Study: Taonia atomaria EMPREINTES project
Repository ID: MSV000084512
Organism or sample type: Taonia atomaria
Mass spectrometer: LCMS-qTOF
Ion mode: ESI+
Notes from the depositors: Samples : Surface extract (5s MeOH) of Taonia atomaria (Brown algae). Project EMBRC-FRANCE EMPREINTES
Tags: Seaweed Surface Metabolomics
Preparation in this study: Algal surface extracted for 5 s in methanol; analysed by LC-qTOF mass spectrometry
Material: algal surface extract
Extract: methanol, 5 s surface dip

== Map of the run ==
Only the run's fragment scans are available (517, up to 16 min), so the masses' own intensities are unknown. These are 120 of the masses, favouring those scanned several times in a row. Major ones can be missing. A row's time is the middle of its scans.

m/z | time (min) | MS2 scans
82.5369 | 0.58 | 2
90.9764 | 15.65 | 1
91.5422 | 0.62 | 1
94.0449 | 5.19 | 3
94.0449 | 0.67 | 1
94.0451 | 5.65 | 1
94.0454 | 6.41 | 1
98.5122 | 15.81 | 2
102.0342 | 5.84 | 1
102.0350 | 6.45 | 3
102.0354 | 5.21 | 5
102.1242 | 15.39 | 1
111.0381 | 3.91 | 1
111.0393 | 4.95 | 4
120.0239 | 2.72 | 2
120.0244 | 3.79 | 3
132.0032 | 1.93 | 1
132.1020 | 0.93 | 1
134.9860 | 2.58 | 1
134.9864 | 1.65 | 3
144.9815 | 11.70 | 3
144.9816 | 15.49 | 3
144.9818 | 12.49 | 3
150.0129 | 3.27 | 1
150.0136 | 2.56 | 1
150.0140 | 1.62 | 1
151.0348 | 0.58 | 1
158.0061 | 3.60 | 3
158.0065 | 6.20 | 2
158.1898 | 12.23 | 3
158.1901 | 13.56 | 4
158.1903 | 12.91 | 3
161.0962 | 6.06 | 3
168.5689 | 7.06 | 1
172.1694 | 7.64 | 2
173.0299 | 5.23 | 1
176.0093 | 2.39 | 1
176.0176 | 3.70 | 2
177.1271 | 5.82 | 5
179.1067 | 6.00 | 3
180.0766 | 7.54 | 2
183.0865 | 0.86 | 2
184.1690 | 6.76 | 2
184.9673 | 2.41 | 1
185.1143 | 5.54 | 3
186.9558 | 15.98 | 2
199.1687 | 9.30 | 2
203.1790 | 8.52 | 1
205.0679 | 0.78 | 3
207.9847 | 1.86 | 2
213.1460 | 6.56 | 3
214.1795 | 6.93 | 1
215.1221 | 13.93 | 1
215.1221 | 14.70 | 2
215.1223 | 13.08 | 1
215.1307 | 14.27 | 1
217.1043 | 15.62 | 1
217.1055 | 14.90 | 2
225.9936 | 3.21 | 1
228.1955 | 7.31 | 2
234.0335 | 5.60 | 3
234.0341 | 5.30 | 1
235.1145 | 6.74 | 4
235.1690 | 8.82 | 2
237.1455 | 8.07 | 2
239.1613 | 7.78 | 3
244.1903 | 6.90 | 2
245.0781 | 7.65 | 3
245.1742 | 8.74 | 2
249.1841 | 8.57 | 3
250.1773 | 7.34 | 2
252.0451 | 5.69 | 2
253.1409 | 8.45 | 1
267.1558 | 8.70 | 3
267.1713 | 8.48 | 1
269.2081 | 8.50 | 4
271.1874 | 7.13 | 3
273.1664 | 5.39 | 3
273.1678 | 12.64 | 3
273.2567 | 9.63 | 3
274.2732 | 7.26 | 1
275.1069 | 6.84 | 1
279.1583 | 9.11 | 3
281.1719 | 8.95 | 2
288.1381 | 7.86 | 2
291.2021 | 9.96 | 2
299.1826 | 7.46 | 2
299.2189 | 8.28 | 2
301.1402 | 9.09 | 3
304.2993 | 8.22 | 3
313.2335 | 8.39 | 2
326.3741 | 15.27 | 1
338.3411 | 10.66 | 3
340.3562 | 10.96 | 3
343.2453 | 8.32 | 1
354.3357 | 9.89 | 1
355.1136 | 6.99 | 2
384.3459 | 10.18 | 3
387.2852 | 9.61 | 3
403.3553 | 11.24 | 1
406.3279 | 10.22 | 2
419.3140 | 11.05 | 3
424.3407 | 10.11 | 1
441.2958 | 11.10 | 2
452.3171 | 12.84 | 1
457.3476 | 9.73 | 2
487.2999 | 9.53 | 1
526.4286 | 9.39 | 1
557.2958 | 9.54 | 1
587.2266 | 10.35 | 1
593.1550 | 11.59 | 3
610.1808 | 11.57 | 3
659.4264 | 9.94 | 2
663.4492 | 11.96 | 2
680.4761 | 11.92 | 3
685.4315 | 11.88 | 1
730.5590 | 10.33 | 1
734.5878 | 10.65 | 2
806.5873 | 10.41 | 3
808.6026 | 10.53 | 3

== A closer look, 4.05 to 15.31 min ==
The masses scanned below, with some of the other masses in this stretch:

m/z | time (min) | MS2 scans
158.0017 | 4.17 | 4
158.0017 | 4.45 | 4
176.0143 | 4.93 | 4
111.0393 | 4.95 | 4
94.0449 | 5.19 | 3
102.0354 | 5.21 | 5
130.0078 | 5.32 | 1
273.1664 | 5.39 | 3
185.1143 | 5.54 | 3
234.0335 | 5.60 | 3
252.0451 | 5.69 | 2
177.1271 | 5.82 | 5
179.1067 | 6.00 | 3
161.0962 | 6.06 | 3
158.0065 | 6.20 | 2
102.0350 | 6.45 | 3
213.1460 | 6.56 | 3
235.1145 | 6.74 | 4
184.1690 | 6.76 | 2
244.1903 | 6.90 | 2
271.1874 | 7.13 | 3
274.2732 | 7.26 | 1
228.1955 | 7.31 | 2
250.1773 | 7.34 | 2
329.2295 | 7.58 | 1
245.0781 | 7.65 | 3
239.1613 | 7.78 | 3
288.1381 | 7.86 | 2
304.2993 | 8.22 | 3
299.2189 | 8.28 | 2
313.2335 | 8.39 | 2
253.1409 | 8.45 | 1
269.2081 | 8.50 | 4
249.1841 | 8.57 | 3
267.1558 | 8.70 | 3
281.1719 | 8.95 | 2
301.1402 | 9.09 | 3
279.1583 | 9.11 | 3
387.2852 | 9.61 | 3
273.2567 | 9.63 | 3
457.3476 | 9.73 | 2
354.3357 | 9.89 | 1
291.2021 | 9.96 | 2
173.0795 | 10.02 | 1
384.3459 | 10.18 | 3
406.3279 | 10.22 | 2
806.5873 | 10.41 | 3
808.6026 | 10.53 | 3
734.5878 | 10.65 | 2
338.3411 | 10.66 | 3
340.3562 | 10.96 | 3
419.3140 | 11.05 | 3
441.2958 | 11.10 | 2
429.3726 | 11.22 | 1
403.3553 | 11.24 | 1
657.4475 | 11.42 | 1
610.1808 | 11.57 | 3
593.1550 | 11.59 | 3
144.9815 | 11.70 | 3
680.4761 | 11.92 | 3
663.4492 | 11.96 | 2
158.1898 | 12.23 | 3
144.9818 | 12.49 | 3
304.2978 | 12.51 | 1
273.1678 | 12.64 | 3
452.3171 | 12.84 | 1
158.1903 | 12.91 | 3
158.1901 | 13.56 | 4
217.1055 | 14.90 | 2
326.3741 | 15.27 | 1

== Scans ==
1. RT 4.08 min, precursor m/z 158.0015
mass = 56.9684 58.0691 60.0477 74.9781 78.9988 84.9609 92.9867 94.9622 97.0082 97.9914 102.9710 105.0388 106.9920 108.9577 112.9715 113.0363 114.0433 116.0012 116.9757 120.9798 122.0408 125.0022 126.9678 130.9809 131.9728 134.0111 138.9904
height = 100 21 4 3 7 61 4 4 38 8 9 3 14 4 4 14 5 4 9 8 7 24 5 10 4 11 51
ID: Reads as calcium adduct ion (CaC6H4N3+).

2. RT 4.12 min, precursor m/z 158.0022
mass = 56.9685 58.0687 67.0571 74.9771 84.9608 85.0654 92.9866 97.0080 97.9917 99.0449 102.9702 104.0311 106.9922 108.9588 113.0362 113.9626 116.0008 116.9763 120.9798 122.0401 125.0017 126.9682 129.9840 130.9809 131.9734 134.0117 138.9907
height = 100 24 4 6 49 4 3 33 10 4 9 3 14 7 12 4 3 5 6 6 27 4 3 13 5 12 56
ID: Reads as calcium adduct ion (CaC8H6O+).

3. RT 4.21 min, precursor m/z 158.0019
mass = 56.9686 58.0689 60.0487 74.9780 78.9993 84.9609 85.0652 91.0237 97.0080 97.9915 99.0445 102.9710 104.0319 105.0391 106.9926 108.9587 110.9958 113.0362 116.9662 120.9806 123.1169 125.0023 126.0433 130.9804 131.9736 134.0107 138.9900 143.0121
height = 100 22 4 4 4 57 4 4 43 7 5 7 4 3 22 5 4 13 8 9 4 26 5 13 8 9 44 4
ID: Reads as calcium adduct ion (CaC8H6O+).

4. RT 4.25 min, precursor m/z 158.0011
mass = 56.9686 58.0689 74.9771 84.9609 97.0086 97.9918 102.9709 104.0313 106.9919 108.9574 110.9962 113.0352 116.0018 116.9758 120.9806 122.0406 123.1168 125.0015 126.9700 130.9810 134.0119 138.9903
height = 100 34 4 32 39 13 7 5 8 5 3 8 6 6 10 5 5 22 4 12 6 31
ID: Reads as calcium adduct ion (CaC6H4N3+).

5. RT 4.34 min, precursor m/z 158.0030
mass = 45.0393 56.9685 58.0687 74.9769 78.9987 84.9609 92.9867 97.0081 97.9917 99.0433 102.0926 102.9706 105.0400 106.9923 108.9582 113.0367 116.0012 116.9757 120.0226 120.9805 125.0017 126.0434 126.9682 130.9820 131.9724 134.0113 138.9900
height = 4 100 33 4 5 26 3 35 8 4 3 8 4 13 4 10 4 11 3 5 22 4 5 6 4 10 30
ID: Reads as calcium adduct ion (CaC8H6O+).

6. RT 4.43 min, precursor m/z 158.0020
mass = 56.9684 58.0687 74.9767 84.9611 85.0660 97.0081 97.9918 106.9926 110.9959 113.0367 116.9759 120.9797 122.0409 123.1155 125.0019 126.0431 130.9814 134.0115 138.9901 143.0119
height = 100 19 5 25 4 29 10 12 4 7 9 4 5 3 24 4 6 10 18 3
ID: Reads as calcium adduct ion (CaC6H4N3+).

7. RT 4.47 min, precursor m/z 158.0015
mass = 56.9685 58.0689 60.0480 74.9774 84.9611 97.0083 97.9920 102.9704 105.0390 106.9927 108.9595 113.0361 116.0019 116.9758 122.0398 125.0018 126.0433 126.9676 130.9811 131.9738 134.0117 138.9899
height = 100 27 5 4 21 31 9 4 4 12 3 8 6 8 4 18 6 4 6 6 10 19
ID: Reads as calcium adduct ion (CaC6H4N3+).

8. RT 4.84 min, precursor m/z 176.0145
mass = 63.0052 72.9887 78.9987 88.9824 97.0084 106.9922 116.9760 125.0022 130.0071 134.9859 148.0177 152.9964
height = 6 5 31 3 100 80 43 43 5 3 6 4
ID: Reads as calcium adduct ion (CaC8H8O2+).

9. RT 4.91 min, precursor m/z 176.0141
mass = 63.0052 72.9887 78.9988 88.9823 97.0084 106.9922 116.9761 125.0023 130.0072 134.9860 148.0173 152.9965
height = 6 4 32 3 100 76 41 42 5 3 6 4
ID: Reads as calcium adduct ion (CaC8H8O2+).

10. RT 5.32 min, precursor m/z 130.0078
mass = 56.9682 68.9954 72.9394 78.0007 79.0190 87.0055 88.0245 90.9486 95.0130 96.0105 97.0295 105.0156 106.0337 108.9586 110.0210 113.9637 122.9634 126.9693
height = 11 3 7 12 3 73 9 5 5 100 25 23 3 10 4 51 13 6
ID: By mass alone: 97.0295 C5H5O2+. No confident formula. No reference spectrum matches.

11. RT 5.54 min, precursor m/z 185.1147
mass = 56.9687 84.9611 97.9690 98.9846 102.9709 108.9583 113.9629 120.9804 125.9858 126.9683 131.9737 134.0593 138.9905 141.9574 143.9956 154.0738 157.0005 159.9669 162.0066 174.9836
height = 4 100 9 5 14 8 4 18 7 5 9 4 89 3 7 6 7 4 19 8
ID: Best ion formula, uncertain: C10H17O3+. The call may need more than this one scan. Some main peaks are unassigned, so the spectrum may be mixed.

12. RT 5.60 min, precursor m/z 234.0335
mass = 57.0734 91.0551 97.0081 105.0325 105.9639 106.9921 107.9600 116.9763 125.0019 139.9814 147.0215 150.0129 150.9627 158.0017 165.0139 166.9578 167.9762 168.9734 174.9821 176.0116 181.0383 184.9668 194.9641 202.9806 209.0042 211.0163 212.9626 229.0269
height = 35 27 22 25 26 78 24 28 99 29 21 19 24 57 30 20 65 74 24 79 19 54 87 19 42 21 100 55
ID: By mass alone: 91.0551 C7H7+. Commonly read as 91.0551 (benzyl or tropylium), though other structures fit. No confident formula. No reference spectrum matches.

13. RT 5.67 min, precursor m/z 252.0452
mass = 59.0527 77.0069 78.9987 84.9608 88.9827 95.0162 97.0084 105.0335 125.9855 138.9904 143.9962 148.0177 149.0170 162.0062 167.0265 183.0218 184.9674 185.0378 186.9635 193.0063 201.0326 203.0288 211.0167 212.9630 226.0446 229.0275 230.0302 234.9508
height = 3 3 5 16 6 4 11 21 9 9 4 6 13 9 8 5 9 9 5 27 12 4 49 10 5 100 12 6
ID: Likely metal adduct ion.

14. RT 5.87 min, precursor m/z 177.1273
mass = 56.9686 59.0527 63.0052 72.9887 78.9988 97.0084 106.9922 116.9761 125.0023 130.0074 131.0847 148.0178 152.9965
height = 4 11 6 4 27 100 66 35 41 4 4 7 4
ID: Best ion formula, uncertain: C12H17O+. The call may need more than this one scan. Some main peaks are unassigned, so the spectrum may be mixed.

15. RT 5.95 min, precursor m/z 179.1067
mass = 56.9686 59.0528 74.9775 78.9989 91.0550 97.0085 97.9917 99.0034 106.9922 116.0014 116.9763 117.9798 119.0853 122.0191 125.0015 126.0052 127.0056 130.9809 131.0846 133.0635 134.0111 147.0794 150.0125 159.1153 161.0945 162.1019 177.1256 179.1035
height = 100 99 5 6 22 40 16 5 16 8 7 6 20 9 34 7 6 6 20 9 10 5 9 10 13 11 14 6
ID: C11H15O2+; most likely C11H14O2 as [M+H]+. No structure assigned. Some main peaks are unassigned, so the spectrum may be mixed.

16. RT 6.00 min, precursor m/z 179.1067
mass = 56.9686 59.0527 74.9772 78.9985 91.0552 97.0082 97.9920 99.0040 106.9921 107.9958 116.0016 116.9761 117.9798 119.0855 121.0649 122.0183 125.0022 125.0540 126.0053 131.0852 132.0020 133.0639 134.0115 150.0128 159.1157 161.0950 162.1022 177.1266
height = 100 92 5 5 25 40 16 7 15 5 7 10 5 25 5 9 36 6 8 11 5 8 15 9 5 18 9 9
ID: C11H15O2+; most likely C11H14O2 as [M+H]+. No structure assigned. Some main peaks are unassigned, so the spectrum may be mixed.

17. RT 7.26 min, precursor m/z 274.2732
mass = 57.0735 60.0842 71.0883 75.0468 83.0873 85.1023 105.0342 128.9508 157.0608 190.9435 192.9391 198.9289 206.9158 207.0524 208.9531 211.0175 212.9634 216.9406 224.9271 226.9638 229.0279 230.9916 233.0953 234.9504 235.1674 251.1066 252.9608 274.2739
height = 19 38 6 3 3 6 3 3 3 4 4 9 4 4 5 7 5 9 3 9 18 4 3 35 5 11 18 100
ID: Best ion formula, uncertain: C16H36NO2+. Some main peaks are unassigned, so the spectrum may be mixed.

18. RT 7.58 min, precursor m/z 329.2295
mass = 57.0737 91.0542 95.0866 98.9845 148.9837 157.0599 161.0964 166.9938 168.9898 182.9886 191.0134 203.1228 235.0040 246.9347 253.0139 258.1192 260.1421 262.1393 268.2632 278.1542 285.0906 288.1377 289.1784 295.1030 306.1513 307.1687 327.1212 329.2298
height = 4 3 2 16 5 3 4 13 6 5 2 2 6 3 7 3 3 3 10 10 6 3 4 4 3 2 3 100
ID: Best ion formula, uncertain: C18H33O5+. The call may need more than this one scan.

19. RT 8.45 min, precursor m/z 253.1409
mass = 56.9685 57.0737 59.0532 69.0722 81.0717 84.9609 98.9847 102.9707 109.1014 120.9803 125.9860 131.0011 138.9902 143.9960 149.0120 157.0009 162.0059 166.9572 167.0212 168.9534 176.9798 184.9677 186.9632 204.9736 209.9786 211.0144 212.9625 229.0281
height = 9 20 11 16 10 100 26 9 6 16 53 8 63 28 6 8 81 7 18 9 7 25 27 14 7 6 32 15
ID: Best ion formula, uncertain: C12H22NaO4+. The call may need more than this one scan. Some main peaks are unassigned, so the spectrum may be mixed.

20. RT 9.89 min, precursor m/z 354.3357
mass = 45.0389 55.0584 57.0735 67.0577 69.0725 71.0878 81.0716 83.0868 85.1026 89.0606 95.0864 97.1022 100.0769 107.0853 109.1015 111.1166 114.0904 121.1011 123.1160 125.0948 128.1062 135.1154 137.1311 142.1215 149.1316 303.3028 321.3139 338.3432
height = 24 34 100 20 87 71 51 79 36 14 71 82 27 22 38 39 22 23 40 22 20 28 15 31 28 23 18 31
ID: Ion formula C22H44NO2+; adduct and structure open.

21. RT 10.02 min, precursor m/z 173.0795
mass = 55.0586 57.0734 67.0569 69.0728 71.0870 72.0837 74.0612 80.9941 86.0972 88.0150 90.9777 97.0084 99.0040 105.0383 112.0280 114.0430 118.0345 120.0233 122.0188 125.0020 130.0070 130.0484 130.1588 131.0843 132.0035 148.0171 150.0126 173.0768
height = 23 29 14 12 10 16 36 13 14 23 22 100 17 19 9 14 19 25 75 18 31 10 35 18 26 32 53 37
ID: No confident formula. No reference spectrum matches.

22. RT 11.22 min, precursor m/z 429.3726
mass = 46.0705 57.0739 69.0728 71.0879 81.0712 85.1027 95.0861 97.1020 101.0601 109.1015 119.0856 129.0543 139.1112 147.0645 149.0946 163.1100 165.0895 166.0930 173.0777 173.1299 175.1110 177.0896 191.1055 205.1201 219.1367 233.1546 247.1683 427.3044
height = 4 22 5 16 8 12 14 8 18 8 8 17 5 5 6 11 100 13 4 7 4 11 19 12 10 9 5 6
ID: Ion formula C29H49O2+; adduct and structure open. This scan alone may not settle the call.

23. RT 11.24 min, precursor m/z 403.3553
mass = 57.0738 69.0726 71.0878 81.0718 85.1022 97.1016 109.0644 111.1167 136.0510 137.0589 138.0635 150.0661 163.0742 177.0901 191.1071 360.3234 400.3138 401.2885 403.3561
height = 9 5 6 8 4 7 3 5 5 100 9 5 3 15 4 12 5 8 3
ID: Ranked ion formulas (unconfirmed): C27H47O2+ 0.63. Under C27H47O2+: fragment formulas: 177.0901 C11H13O2+, 137.0589 C8H9O2+, 111.1167 C8H15+, 97.1016 C7H13+. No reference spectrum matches.

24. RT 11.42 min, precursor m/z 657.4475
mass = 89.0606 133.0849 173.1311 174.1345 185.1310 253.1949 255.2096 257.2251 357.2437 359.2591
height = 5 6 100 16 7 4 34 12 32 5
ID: C43H61O5+; most likely C43H60O5 as [M+H]+. No structure assigned.

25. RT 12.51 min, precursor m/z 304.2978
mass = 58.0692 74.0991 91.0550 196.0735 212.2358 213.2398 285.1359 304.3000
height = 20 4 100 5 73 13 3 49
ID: Ranked ion formulas (unconfirmed): C21H38N+ 0.69. Under C21H38N+: assigned ions: 212.2358 C14H30N+, 91.0550 C7H7+. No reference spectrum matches.

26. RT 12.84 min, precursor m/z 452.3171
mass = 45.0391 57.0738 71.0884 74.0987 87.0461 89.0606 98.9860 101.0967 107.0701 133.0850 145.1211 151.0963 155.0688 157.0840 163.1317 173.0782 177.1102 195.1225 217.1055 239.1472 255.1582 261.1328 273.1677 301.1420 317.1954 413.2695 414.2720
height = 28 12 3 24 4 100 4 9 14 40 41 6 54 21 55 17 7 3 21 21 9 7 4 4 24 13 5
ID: Likely Bis[2-(2-butoxyethoxy)ethyl] hexandioate, CCCCOCCOCCOC(=O)CCCCC(=O)OCCOCCOCCCC (C22H42O8, [M+NH4]+).
Assigned peaks: 239.1472: C10H23O6+; 217.1055: C10H17O5+; 163.1317: C8H19O3+; 151.0963: C6H15O4+; 145.1211: C8H17O2+; 133.0850: C6H13O3+; 107.0701: C4H11O3+; 101.0967: C6H13O+; 89.0606: C4H9O2+
Structure candidates for C22H42O8 [M+NH4]+, most likely first: Bis[2-(2-butoxyethoxy)ethyl] hexandioate, CCCCOCCOCCOC(=O)CCCCC(=O)OCCOCCOCCCC: 0.70; none of these: 0.30

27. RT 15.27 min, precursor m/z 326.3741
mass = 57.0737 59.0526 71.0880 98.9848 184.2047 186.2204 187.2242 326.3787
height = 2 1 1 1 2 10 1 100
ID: Best ion formula, uncertain: C22H48N+. This scan alone may not settle the call.
Assigned peaks: 326.3787: C22H48N+ (precursor); 186.2204: C12H28N+; 184.2047: C12H26N+

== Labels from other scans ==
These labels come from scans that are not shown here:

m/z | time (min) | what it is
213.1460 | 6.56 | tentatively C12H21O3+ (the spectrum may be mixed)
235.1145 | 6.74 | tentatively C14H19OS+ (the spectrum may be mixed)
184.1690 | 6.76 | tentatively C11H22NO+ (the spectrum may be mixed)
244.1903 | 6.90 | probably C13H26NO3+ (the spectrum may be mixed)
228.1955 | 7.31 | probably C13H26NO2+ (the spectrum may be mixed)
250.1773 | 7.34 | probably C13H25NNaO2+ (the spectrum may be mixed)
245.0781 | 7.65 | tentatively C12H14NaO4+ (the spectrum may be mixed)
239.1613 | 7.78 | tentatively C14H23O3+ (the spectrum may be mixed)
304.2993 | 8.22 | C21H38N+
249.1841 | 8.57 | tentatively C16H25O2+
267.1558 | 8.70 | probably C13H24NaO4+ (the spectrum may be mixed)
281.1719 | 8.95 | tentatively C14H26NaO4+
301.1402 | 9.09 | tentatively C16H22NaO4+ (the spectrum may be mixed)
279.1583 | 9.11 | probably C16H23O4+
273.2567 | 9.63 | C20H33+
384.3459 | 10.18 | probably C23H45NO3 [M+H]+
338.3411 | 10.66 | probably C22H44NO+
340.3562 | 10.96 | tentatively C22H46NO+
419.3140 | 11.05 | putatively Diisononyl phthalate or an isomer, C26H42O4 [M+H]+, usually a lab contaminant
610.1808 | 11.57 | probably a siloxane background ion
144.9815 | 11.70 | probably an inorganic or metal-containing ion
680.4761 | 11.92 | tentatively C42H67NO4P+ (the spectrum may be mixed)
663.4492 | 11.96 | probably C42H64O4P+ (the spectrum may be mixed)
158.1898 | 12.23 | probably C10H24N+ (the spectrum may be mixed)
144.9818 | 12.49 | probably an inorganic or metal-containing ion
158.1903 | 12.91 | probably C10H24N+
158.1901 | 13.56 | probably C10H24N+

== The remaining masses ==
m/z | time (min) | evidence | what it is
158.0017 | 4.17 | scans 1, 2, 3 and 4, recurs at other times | probably a calcium adduct ion (perhaps background, or a peak's tail)
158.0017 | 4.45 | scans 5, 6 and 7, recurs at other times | probably a calcium adduct ion (perhaps background, or a peak's tail)
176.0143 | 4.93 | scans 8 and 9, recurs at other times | probably a calcium adduct ion (perhaps background, or a peak's tail)
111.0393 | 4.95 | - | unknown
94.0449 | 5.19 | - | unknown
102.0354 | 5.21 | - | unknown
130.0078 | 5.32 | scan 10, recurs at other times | unknown (perhaps background, or a peak's tail)
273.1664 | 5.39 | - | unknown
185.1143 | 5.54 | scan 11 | tentatively C10H17O3+ (the spectrum may be mixed)
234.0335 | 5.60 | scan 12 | unknown
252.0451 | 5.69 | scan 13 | probably a metal adduct ion
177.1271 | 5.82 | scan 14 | tentatively C12H17O+ (the spectrum may be mixed)
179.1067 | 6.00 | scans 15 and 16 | probably C11H14O2 [M+H]+ (the spectrum may be mixed)
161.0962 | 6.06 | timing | probably [M+H-H2O]+ of the molecule that gives 179.1067 (C11H14O2)
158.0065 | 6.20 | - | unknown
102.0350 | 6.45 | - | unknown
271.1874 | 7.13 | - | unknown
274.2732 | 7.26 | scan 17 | tentatively C16H36NO2+ (the spectrum may be mixed)
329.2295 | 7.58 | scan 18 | tentatively C18H33O5+
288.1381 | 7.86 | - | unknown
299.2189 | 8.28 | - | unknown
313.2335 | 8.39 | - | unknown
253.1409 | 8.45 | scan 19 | tentatively C12H22NaO4+ (the spectrum may be mixed)
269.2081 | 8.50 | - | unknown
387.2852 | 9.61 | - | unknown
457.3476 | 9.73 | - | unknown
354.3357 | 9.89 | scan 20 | probably C22H44NO2+
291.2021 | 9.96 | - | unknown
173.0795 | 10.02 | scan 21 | unknown
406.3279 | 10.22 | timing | probably [M+Na]+ of the molecule that gives 384.3459 (C23H45NO3)
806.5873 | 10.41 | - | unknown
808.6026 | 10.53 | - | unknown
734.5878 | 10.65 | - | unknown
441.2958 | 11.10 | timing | probably [M+Na]+ of the molecule that gives 419.3140 (putatively Diisononyl phthalate or an isomer), usually a lab contaminant
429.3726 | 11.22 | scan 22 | probably C29H49O2+
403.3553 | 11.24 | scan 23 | unknown
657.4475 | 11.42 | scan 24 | probably C43H60O5 [M+H]+
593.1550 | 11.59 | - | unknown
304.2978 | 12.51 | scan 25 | unknown
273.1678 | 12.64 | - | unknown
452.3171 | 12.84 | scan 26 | likely Bis[2-(2-butoxyethoxy)ethyl] hexandioate, C22H42O8 [M+NH4]+, usually a lab contaminant
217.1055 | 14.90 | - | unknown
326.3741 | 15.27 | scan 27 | tentatively C22H48N+

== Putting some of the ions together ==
- At 6.00 min, 2 masses probably come from one molecule, C11H14O2: 179.1067 [M+H]+ and 161.0962 [M+H-H2O]+.
- At 10.18 min, 2 masses probably come from one molecule, C23H45NO3: 384.3459 [M+H]+ and 406.3279 [M+Na]+.
- At 11.05 min, 2 masses probably come from one molecule, putatively Diisononyl phthalate or an isomer (C26H42O4), usually a lab contaminant: 419.3140 [M+H]+ and 441.2958 [M+Na]+.